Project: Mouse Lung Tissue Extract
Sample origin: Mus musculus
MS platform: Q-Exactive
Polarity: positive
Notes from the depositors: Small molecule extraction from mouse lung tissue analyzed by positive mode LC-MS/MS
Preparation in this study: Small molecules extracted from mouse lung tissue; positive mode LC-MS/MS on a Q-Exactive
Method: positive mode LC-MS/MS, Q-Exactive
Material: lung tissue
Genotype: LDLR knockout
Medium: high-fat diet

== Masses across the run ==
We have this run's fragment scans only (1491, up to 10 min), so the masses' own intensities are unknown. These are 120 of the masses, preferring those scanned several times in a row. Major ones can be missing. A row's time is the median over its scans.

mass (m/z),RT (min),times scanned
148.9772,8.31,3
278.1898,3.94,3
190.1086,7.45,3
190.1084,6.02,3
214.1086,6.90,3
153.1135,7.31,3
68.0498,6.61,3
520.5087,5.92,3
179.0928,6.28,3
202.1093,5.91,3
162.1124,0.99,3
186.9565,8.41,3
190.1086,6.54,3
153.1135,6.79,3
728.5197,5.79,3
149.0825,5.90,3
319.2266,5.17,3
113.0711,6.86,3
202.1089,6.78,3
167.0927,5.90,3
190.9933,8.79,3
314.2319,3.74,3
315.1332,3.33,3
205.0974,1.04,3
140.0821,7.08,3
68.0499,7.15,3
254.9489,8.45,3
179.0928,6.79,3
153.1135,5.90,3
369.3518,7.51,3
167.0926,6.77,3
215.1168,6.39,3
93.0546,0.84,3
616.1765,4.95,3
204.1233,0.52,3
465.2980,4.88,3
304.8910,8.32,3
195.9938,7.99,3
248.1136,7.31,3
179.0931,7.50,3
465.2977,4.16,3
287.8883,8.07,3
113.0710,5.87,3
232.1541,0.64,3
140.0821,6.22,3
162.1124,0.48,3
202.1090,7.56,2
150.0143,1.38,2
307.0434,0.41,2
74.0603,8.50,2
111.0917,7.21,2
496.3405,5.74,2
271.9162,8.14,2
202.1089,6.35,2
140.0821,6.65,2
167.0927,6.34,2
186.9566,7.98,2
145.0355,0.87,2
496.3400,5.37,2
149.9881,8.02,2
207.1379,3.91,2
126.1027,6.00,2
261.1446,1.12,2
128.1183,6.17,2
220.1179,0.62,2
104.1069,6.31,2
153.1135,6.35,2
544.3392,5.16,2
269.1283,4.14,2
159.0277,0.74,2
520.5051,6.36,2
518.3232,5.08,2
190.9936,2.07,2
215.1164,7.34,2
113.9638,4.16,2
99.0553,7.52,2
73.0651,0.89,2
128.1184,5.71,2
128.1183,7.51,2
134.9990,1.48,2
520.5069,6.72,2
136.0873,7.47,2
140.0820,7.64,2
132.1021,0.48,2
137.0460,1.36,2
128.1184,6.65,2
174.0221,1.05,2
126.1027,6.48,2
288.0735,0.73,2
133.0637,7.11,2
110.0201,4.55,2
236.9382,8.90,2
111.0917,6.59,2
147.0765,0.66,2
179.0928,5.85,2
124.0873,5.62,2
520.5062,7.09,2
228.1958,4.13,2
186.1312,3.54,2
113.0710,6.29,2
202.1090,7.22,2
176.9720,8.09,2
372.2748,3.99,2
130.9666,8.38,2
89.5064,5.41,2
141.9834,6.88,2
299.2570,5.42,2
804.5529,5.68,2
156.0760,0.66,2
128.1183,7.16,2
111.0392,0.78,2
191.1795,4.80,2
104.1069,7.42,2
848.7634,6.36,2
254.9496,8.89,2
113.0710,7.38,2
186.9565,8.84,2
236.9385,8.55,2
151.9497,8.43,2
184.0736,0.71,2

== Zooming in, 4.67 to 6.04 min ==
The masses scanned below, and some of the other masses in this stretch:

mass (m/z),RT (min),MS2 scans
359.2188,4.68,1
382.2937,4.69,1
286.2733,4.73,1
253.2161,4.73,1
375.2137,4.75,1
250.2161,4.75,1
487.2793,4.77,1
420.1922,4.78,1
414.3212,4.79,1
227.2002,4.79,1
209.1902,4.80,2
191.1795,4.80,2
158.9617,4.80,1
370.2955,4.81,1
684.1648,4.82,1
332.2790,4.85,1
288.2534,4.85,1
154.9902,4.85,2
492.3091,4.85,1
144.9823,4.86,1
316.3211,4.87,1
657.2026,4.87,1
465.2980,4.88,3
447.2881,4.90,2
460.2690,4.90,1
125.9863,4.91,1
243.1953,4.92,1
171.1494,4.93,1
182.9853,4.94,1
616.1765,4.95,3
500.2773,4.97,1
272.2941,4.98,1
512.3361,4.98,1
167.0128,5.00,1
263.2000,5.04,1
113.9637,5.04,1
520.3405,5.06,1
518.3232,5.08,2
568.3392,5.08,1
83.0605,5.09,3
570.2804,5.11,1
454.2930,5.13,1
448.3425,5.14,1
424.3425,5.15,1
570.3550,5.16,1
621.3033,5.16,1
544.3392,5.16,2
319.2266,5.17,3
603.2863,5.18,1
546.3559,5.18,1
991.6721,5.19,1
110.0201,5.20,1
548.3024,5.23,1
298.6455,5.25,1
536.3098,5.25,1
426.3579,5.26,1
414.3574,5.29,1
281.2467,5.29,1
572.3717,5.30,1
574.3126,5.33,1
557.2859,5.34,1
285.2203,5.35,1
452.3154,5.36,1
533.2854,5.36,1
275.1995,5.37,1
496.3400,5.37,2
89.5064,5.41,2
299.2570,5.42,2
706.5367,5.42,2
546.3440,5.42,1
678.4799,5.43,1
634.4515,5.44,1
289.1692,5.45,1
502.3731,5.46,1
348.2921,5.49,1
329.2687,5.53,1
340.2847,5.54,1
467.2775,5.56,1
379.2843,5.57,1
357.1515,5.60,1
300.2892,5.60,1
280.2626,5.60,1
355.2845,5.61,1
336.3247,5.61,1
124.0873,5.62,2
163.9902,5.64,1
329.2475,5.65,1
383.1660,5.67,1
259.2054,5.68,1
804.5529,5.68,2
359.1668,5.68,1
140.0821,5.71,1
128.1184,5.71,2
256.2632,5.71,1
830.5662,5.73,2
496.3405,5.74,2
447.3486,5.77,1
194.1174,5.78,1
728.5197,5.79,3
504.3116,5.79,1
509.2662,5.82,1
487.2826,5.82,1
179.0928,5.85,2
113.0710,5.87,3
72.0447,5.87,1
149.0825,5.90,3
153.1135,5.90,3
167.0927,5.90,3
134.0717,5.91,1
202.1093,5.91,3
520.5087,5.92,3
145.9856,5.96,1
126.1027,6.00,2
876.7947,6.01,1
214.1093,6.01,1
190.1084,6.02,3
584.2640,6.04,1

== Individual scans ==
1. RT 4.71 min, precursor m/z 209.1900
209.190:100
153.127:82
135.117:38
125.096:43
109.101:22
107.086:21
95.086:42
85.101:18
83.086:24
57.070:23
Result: The ion is C14H25O+.
Fragment ions: 57.070 C4H9+ | 83.086 C6H11+ | 85.101 C6H13+ | 95.086 C7H11+ | 107.086 C8H11+ | 109.101 C8H13+ | 125.096 C8H13O+ | 135.117 C10H15+ | 153.127 C10H17O+ | 209.190 precursor

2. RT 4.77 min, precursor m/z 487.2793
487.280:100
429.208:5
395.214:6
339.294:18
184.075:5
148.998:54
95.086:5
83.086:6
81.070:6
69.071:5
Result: [M+Na]+ of C23H45O7P; a weak lead is CCCCCCCCC=CCCCCCCCC(=O)OCC(O)COP(=O)(O)OCC or something close to it. Likely class: Glycerophospholipids.
Ranked candidates for C23H45O7P [M+Na]+: CCCCCCCCC=CCCCCCCCC(=O)OCC(O)COP(=O)(O)OCC (0.44) | CCCCCCCCC=CCCCCCCCC(=O)OCC(O)COP(=O)(OC)OC (0.12) | CCCCCCCCC=CCCCCCCCC(=O)OC(CO)COP(=O)(O)OCC (in silico) (0.03) | not listed (0.41)
Fragment ions: 69.071 C5H9+ | 81.070 C6H9+ | 83.086 C6H11+ | 95.086 C7H11+ | 148.998 C2H7NaO4P+ | 395.214 C16H37NaO7P+ | 487.280 precursor

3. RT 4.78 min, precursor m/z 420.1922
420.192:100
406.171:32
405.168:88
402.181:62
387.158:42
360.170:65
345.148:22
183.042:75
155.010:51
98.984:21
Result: C24H26N3O4+; most likely C24H25N3O4 as [M+H]+. No structure assigned. A better scan would help confirm this.
Fragment ions: 345.148 C23H21O3+ | 360.170 C22H22N3O2+ | 387.158 C23H21N3O3+• | 402.181 C24H24N3O3+ | 405.168 C23H23N3O4+• | 420.192 precursor

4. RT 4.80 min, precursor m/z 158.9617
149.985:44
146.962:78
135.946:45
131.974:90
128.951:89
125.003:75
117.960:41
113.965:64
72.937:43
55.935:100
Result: Likely salt cluster ion.

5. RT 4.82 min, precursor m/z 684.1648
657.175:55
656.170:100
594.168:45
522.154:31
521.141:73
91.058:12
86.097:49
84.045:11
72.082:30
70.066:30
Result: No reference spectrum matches. Formula: undetermined. Neutral losses: CO to 656.170. Fragments with one fitting formula: 86.097 C5H12N+, 84.045 C4H6NO+, 72.082 C4H10N+, 70.066 C4H8N+.

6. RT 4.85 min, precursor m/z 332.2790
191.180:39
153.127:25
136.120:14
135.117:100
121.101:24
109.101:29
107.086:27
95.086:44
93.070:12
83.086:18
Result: C18H38NO4+; most likely C18H34O4 as [M+NH4]+. No structure assigned.
Ranked candidates for C18H34O4 [M+NH4]+: CC(C)CC(C)(C#CC(C)(CC(C)C)OCCO)OCCO (0.29) | not listed (0.71)
Fragment ions: 83.086 C6H11+ | 93.070 C7H9+ | 95.086 C7H11+ | 107.086 C8H11+ | 109.101 C8H13+ | 121.101 C9H13+ | 135.117 C10H15+ | 153.127 C10H17O+

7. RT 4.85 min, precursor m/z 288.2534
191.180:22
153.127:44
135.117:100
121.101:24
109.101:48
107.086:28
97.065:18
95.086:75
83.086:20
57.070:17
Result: C16H34NO3+; most likely C16H30O3 as [M+NH4]+. No structure assigned.
Ranked candidates for C16H30O3 [M+NH4]+: 7-(2-hydroxyethoxy)-2,4,7,9-tetramethyldec-5-yn-4-ol, CC(C)CC(C)(O)C#CC(C)(CC(C)C)OCCO (0.18) | not listed (0.82)
Fragment ions: 57.070 C4H9+ | 83.086 C6H11+ | 95.086 C7H11+ | 97.065 C6H9O+ | 107.086 C8H11+ | 109.101 C8H13+ | 121.101 C9H13+ | 135.117 C10H15+ | 153.127 C10H17O+ | 191.180 C14H23+

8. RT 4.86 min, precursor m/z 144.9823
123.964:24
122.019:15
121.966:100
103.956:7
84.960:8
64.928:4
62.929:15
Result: Likely inorganic or metal-containing ion.

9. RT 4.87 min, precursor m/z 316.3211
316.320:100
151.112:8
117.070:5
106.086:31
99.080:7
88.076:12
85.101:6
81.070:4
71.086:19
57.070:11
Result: Ion formula probably C19H42NO2+. A better scan would help confirm this.
Fragment ions: 57.070 C4H9+ | 71.086 C5H11+ | 81.070 C6H9+ | 85.101 C6H13+ | 99.080 C6H11O+ | 316.320 precursor

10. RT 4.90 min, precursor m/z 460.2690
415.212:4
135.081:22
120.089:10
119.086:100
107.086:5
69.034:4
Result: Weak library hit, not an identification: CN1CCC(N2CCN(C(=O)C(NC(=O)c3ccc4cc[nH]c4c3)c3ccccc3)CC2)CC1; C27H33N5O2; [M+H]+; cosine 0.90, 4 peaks. Formula: undetermined. Fragments with one fitting formula: 119.086 C9H11+.

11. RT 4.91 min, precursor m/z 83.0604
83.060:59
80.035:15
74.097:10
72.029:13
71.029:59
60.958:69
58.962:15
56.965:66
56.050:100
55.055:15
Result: The ion is C4H7N2+. A better scan would help confirm this. Some main peaks are unassigned, so the spectrum may be mixed.

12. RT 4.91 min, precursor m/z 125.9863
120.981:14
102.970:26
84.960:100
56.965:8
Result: Reads as calcium adduct ion (CaC3H4NO2+).

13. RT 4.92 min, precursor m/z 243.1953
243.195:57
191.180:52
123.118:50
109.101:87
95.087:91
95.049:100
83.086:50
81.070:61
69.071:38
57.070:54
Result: C14H27O3+; most likely C14H26O3 as [M+H]+. No structure assigned.
Ranked candidates for C14H26O3 [M+H]+: CCCCCCCCCC(=O)OCC=CCO (in silico) (0.08) | 3-oxotetradecanoic acid, CCCCCCCCCCCC(=O)CC(=O)O (0.08) | 2-oxoethyl dodecanoate, CCCCCCCCCCCC(=O)OCC=O (0.03) | not listed (0.81)
Fragment ions: 57.070 C4H9+ | 69.071 C5H9+ | 81.070 C6H9+ | 83.086 C6H11+ | 95.049 C6H7O+ | 95.087 C7H11+ | 109.101 C8H13+ | 243.195 precursor

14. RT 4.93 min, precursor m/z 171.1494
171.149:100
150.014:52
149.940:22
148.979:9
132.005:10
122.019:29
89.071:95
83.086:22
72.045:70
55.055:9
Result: [M+H]+ of C9H18N2O; best candidate, uncertain: 3-Cyclohexyl-1,1-dimethylurea, CN(C)C(=O)NC1CCCCC1.
Ranked candidates for C9H18N2O [M+H]+: 3-Cyclohexyl-1,1-dimethylurea, CN(C)C(=O)NC1CCCCC1 (0.61) | not listed (0.39)
Fragment ions: 55.055 C4H7+ | 72.045 C3H6NO+ | 83.086 C6H11+ | 89.071 C3H9N2O+ | 171.149 precursor

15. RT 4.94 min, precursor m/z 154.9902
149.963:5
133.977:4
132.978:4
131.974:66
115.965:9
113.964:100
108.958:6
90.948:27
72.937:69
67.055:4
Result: Likely inorganic or metal-containing ion.

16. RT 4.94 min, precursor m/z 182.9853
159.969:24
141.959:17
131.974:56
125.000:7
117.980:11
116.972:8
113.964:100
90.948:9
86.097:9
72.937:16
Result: Likely inorganic or metal-containing ion.

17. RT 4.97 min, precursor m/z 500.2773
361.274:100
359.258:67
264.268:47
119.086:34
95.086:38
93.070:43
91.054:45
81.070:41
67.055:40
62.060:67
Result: Ion formula probably C25H43NO7P+.
Fragment ions: 62.060 C2H8NO+ | 67.055 C5H7+ | 81.070 C6H9+ | 91.054 C7H7+ | 93.070 C7H9+ | 95.086 C7H11+ | 119.086 C9H11+ | 264.268 C18H34N+ | 359.258 C23H35O3+ | 361.274 C23H37O3+

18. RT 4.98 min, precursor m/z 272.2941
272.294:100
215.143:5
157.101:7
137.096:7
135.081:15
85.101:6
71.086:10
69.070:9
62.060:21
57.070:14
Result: Ion formula probably C17H38NO+.

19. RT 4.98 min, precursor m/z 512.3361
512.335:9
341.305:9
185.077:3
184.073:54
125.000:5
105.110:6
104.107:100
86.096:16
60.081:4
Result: Tentatively the lipid LPC 16:0;O (C24H50NO8P, [M+H]+).
Fragment ions: 86.096 C5H12N+ | 104.107 C5H14NO+ | 125.000 C2H6O4P+ | 184.073 C5H15NO4P+ | 341.305 C21H41O3+ | 512.335 precursor

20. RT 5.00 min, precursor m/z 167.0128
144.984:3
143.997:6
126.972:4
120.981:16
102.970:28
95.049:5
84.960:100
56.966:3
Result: Likely inorganic or metal-containing ion.

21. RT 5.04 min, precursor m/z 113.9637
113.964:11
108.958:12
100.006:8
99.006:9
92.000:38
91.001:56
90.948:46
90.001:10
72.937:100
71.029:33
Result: Reads as iron adduct ion (FeC2H4NO+). A better scan would help confirm this.

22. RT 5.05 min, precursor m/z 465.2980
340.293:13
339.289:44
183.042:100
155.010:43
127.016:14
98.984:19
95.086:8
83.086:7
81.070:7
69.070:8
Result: [M+H]+ of C23H45O7P; a weak lead is CCCCCCCCC=CCCCCCCCC(=O)OCC(O)COP(=O)(O)OCC or something close to it. Likely class: Glycerophospholipids.
Ranked candidates for C23H45O7P [M+H]+: CCCCCCCCC=CCCCCCCCC(=O)OCC(O)COP(=O)(O)OCC (0.46) | CCCCCCCCC=CCCCCCCCC(=O)OCC(O)COP(=O)(OC)OC (0.10) | not listed (0.44)
Fragment ions: 69.070 C5H9+ | 81.070 C6H9+ | 83.086 C6H11+ | 95.086 C7H11+ | 98.984 H4O4P+ | 127.016 C2H8O4P+ | 155.010 C3H8O5P+ | 183.042 C5H12O5P+ | 339.289 C21H39O3+

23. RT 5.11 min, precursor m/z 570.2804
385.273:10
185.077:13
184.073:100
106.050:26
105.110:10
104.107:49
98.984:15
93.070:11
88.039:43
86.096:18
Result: Tentatively the lipid LPS 22:6 (C28H44NO9P, [M+H]+).
Fragment ions: 86.096 C5H12N+ | 88.039 C3H6NO2+ | 93.070 C7H9+ | 98.984 H4O4P+ | 104.107 C5H14NO+ | 106.050 C3H8NO3+ | 184.073 C5H15NO4P+

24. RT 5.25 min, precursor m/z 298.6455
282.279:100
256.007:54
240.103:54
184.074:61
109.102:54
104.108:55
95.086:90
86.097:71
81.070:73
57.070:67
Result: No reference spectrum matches. Formula: undetermined. Fragments with one fitting formula: 95.086 C7H11+, 86.097 C5H12N+, 81.070 C6H9+, 57.070 C4H9+.

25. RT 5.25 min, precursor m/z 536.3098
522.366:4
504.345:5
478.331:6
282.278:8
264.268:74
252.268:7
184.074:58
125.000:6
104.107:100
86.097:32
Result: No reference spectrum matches. Formula: undetermined. Fragments with one fitting formula: 104.107 C5H14NO+, 86.097 C5H12N+.

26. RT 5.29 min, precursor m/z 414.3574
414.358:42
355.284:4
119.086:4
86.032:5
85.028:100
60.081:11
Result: Lipid: CAR 17:0 (C24H47NO4, [M+H]+).
Fragment ions: 60.081 C3H10N+ | 85.028 C4H5O2+ | 355.284 C21H39O4+ | 414.358 precursor

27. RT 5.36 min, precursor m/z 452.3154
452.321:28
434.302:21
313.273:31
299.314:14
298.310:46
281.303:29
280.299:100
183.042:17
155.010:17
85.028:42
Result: Comes out with scan 26, and together they fit one molecule, C24H47NO4, as [M+H]+ there and [M+K]+ here. From this scan alone: Tentatively the lipid LPE O-17:1 (C22H46NO6P, [M+H]+).
Fragment ions: 85.028 C4H5O2+ | 155.010 C3H8O5P+ | 183.042 C5H12O5P+ | 280.299 C19H38N+ | 298.310 C19H40NO+ | 313.273 C19H37O3+ | 434.302 C22H45NO5P+

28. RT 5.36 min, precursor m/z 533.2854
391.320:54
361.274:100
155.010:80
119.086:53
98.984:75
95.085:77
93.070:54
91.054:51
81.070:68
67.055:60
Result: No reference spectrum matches. Formula: undetermined. Fragments with one fitting formula: 119.086 C9H11+, 95.085 C7H11+, 93.070 C7H9+, 91.054 C7H7+, 81.070 C6H9+, 67.055 C5H7+.

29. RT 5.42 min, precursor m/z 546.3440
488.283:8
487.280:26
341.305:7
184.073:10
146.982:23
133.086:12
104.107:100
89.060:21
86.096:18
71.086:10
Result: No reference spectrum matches. Formula: undetermined. Fragments with one fitting formula: 104.107 C5H14NO+, 89.060 C4H9O2+, 86.096 C5H12N+, 71.086 C5H11+.

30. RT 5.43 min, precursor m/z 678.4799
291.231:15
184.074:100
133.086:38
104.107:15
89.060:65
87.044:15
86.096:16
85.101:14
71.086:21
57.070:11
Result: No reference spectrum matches. Formula: undetermined. Fragments with one fitting formula: 104.107 C5H14NO+, 89.060 C4H9O2+, 87.044 C4H7O2+, 86.096 C5H12N+, 85.101 C6H13+, 71.086 C5H11+, 57.070 C4H9+.

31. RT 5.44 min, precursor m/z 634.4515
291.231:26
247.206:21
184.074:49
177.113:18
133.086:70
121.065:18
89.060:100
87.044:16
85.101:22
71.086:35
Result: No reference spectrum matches. Formula: undetermined. Fragments with one fitting formula: 89.060 C4H9O2+, 87.044 C4H7O2+, 85.101 C6H13+, 71.086 C5H11+.

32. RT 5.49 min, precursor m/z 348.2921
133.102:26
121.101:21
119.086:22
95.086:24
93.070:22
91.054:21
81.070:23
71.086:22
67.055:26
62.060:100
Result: Tentative: NAE 20:4 (C22H37NO2, [M+H]+). Class: N-acylethanolamine.
Fragment ions: 62.060 C2H8NO+ | 67.055 C5H7+ | 81.070 C6H9+ | 91.054 C7H7+ | 93.070 C7H9+ | 95.086 C7H11+ | 119.086 C9H11+ | 121.101 C9H13+ | 133.102 C10H13+

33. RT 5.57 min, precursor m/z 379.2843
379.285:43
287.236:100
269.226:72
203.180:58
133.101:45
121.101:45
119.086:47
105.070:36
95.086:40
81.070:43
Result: C23H39O4+; most likely C23H38O4 as [M+H]+. No structure assigned. Likely class: Glycerolipids.
Fragment ions: 81.070 C6H9+ | 95.086 C7H11+ | 105.070 C8H9+ | 119.086 C9H11+ | 121.101 C9H13+ | 133.101 C10H13+ | 203.180 C15H23+ | 269.226 C20H29+ | 287.236 C20H31O+ | 379.285 precursor

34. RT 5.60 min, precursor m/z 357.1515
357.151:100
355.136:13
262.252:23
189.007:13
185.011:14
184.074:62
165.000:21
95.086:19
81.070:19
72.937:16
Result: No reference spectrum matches. Formula: undetermined. Fragments with one fitting formula: 95.086 C7H11+, 81.070 C6H9+.

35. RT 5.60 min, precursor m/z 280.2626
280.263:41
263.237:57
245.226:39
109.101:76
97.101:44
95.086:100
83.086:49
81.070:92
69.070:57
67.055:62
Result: Tentatively the lipid FA 18:2 amide (C18H33NO, [M+H]+).
Fragment ions: 67.055 C5H7+ | 69.070 C5H9+ | 81.070 C6H9+ | 83.086 C6H11+ | 95.086 C7H11+ | 97.101 C7H13+ | 109.101 C8H13+ | 245.226 C18H29+ | 263.237 C18H31O+ | 280.263 precursor

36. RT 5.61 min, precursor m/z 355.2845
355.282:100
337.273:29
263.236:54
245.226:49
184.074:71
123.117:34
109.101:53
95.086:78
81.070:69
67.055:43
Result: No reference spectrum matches. Formula: undetermined. Neutral losses: H2O to 337.273. Fragments with one fitting formula: 123.117 C9H15+, 109.101 C8H13+, 95.086 C7H11+, 81.070 C6H9+, 67.055 C5H7+.

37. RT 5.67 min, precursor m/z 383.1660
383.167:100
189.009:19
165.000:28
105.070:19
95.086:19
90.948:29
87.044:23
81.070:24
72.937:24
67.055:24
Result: Reads as iron adduct ion (FeC14H35N2O4S+). A better scan would help confirm this.

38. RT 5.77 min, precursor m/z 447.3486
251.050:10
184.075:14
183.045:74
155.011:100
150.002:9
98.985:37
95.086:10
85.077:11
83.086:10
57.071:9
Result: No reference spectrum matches. Formula: undetermined. Fragments with one fitting formula: 95.086 C7H11+, 85.077 C4H9N2+, 83.086 C6H11+, 57.071 C4H9+.

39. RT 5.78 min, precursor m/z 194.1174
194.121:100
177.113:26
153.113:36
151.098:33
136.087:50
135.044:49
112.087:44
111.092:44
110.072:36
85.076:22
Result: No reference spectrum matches. Formula: undetermined. Neutral losses: C3H9N to 135.044. Fragments with one fitting formula: 85.076 C4H9N2+.

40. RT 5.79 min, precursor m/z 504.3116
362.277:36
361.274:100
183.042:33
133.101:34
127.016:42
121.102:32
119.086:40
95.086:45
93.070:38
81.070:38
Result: C25H47NO7P+; most likely C25H43O7P as [M+NH4]+. No structure assigned.
Ranked candidates for C25H43O7P [M+NH4]+: CCCCCC=CCC=CCC=CCC=CCCCC(=O)OCC(O)COP(=O)(O)OCC (in silico) (0.17) | CCCCCC=CCC=CCC=CCC=CCCCC(=O)OC(CO)COP(=O)(O)OCC (in silico) (0.04) | not listed (0.79)
Fragment ions: 81.070 C6H9+ | 93.070 C7H9+ | 95.086 C7H11+ | 119.086 C9H11+ | 121.102 C9H13+ | 127.016 C2H8O4P+ | 133.101 C10H13+ | 183.042 C5H12O5P+ | 361.274 C23H37O3+

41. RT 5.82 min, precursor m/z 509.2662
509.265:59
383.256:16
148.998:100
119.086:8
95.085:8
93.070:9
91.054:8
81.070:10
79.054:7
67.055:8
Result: Appears at about the same time as scan 40, and together they fit one molecule, C25H43O7P, as [M+NH4]+ there and [M+Na]+ here. That would make the ion C25H43NaO7P+.
Ranked candidates for C25H43O7P [M+Na]+: CCCCCC=CCC=CCC=CCC=CCCCC(=O)OCC(O)COP(=O)(O)OCC (in silico) (0.16) | not listed (0.84)
Fragment ions: 67.055 C5H7+ | 79.054 C6H7+ | 81.070 C6H9+ | 91.054 C7H7+ | 93.070 C7H9+ | 95.085 C7H11+ | 119.086 C9H11+ | 148.998 C2H7NaO4P+ | 509.265 precursor

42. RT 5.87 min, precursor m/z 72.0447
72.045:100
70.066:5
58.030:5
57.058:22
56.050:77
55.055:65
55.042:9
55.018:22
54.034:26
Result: The ion is C3H6NO+. A better scan would help confirm this.

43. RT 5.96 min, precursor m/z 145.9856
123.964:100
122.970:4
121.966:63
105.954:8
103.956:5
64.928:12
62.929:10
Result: Likely inorganic or metal-containing ion.

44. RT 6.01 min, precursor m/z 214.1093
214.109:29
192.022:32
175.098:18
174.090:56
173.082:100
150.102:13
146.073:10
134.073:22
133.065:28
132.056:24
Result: Ion formula probably C11H12N5+.
Fragment ions: 132.056 C7H6N3+ | 173.082 C9H9N4+ | 174.090 C9H10N4+• | 175.098 C9H11N4+ | 214.109 precursor

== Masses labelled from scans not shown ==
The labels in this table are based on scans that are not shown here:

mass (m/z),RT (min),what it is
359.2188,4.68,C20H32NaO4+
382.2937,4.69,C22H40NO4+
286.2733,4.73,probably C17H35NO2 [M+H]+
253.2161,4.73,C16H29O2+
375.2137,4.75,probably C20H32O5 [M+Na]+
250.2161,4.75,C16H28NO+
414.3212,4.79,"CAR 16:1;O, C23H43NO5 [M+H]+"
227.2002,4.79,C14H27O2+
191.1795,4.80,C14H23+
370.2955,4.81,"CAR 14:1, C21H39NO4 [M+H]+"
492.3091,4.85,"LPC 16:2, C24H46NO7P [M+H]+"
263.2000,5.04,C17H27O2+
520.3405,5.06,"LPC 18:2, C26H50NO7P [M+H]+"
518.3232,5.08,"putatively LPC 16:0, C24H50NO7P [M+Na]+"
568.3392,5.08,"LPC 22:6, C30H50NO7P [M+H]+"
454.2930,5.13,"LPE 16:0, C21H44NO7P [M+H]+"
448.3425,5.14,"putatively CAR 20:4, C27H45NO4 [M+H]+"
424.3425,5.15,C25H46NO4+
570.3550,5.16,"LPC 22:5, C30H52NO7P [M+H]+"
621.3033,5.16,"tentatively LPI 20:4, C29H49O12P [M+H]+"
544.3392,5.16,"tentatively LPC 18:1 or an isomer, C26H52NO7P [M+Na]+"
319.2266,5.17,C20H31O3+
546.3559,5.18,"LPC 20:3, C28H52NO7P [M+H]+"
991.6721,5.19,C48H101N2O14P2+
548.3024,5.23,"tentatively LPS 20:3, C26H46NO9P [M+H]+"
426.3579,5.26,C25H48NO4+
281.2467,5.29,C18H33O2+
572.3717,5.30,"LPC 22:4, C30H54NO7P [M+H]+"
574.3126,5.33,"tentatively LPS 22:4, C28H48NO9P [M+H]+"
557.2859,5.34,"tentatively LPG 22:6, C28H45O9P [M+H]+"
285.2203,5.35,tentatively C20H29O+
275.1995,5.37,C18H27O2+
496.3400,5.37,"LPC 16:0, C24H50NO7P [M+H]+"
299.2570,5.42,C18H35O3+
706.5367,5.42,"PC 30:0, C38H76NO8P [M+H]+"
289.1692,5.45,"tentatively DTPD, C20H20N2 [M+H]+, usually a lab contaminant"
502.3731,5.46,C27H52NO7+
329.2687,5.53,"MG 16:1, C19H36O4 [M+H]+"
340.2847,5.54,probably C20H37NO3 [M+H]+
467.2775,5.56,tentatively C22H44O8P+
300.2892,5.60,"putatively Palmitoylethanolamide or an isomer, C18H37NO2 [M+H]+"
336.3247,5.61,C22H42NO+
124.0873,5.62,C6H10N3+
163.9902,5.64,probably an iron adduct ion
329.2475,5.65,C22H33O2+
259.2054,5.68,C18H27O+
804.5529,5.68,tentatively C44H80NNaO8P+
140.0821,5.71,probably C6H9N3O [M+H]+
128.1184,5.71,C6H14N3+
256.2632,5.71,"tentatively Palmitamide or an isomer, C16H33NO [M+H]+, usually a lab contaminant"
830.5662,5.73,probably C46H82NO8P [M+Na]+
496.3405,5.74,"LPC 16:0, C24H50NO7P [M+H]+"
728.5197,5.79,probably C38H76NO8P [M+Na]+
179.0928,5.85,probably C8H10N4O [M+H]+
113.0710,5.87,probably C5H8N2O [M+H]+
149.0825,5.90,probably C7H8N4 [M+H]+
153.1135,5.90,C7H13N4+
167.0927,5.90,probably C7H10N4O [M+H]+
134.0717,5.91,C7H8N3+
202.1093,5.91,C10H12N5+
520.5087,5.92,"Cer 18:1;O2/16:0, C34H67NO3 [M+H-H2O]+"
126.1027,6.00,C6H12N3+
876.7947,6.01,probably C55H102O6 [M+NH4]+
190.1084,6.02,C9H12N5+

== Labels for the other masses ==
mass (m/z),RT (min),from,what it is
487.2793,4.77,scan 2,"tentatively CCCCCCCCC=CCCCCCCCC(=O)OCC(O)COP(=O)(O)OCC or an isomer, C23H45O7P [M+Na]+"
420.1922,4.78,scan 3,probably C24H25N3O4 [M+H]+
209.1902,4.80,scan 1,C14H25O+
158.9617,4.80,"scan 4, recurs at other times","probably a salt cluster ion (perhaps background, or a peak's tail)"
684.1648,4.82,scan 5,not assigned
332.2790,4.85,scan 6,probably C18H34O4 [M+NH4]+
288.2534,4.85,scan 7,probably C16H30O3 [M+NH4]+
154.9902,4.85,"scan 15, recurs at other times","probably an inorganic or metal-containing ion (perhaps background, or a peak's tail)"
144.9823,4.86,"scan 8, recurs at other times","probably an inorganic or metal-containing ion (perhaps background, or a peak's tail)"
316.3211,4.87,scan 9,tentatively C19H42NO2+
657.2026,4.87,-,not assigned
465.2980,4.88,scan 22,"tentatively CCCCCCCCC=CCCCCCCCC(=O)OCC(O)COP(=O)(O)OCC or an isomer, C23H45O7P [M+H]+"
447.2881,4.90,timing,probably [M+H-H2O]+ of the molecule that gives 465.2980 (tentatively CCCCCCCCC=CCCCCCCCC(=O)OCC(O)COP(=O)(O)OCC or an isomer)
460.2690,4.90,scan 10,not assigned
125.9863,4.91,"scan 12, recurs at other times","probably a calcium adduct ion (perhaps background, or a peak's tail)"
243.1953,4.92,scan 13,probably C14H26O3 [M+H]+
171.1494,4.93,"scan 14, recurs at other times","tentatively 3-Cyclohexyl-1,1-dimethylurea, C9H18N2O [M+H]+ (perhaps background, or a peak's tail)"
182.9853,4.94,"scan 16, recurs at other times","probably an inorganic or metal-containing ion (perhaps background, or a peak's tail)"
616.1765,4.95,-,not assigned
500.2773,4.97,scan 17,tentatively C25H43NO7P+
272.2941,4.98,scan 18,tentatively C17H38NO+
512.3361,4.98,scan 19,"tentatively LPC 16:0;O, C24H50NO8P [M+H]+"
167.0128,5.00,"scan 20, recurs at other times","probably an inorganic or metal-containing ion (perhaps background, or a peak's tail)"
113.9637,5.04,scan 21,probably an iron adduct ion
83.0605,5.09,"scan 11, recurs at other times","probably C4H7N2+ (the spectrum may be mixed) (perhaps background, or a peak's tail)"
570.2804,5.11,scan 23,"tentatively LPS 22:6, C28H44NO9P [M+H]+"
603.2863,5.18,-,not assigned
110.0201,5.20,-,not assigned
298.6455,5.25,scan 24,not assigned
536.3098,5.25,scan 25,not assigned
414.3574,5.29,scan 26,"CAR 17:0, C24H47NO4 [M+H]+"
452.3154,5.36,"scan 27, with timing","tentatively LPE O-17:1, C22H46NO6P [M+H]+, though it may just be [M+K]+ of the molecule that gives 414.3574 (CAR 17:0)"
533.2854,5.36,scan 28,not assigned
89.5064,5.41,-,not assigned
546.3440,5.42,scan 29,not assigned
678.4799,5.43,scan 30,not assigned
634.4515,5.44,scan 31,not assigned
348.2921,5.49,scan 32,"tentatively NAE 20:4 or an isomer, C22H37NO2 [M+H]+"
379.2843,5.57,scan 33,probably C23H38O4 [M+H]+
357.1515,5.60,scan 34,not assigned
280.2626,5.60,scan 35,"tentatively FA 18:2 amide, C18H33NO [M+H]+"
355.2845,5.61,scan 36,not assigned
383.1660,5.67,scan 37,probably an iron adduct ion
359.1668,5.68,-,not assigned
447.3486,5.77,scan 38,not assigned
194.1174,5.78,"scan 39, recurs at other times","not assigned (perhaps background, or a peak's tail)"
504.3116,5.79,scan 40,probably C25H43O7P [M+NH4]+
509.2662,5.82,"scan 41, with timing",probably [M+Na]+ of the molecule that gives 504.3116 (C25H43O7P)
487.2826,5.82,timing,probably [M+H]+ of the molecule that gives 504.3116 (C25H43O7P)
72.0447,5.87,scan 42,probably C3H6NO+
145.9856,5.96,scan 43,probably an inorganic or metal-containing ion
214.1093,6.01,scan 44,tentatively C11H12N5+
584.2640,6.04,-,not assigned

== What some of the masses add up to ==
- At 4.88 min, 2 masses probably come from one molecule, tentatively CCCCCCCCC=CCCCCCCCC(=O)OCC(O)COP(=O)(O)OCC or an isomer (C23H45O7P): 465.2980 [M+H]+ and 447.2881 [M+H-H2O]+.
- At 5.79 min, 3 masses probably come from one molecule, C25H43O7P: 504.3116 [M+NH4]+, 487.2826 [M+H]+ and 509.2662 [M+Na]+.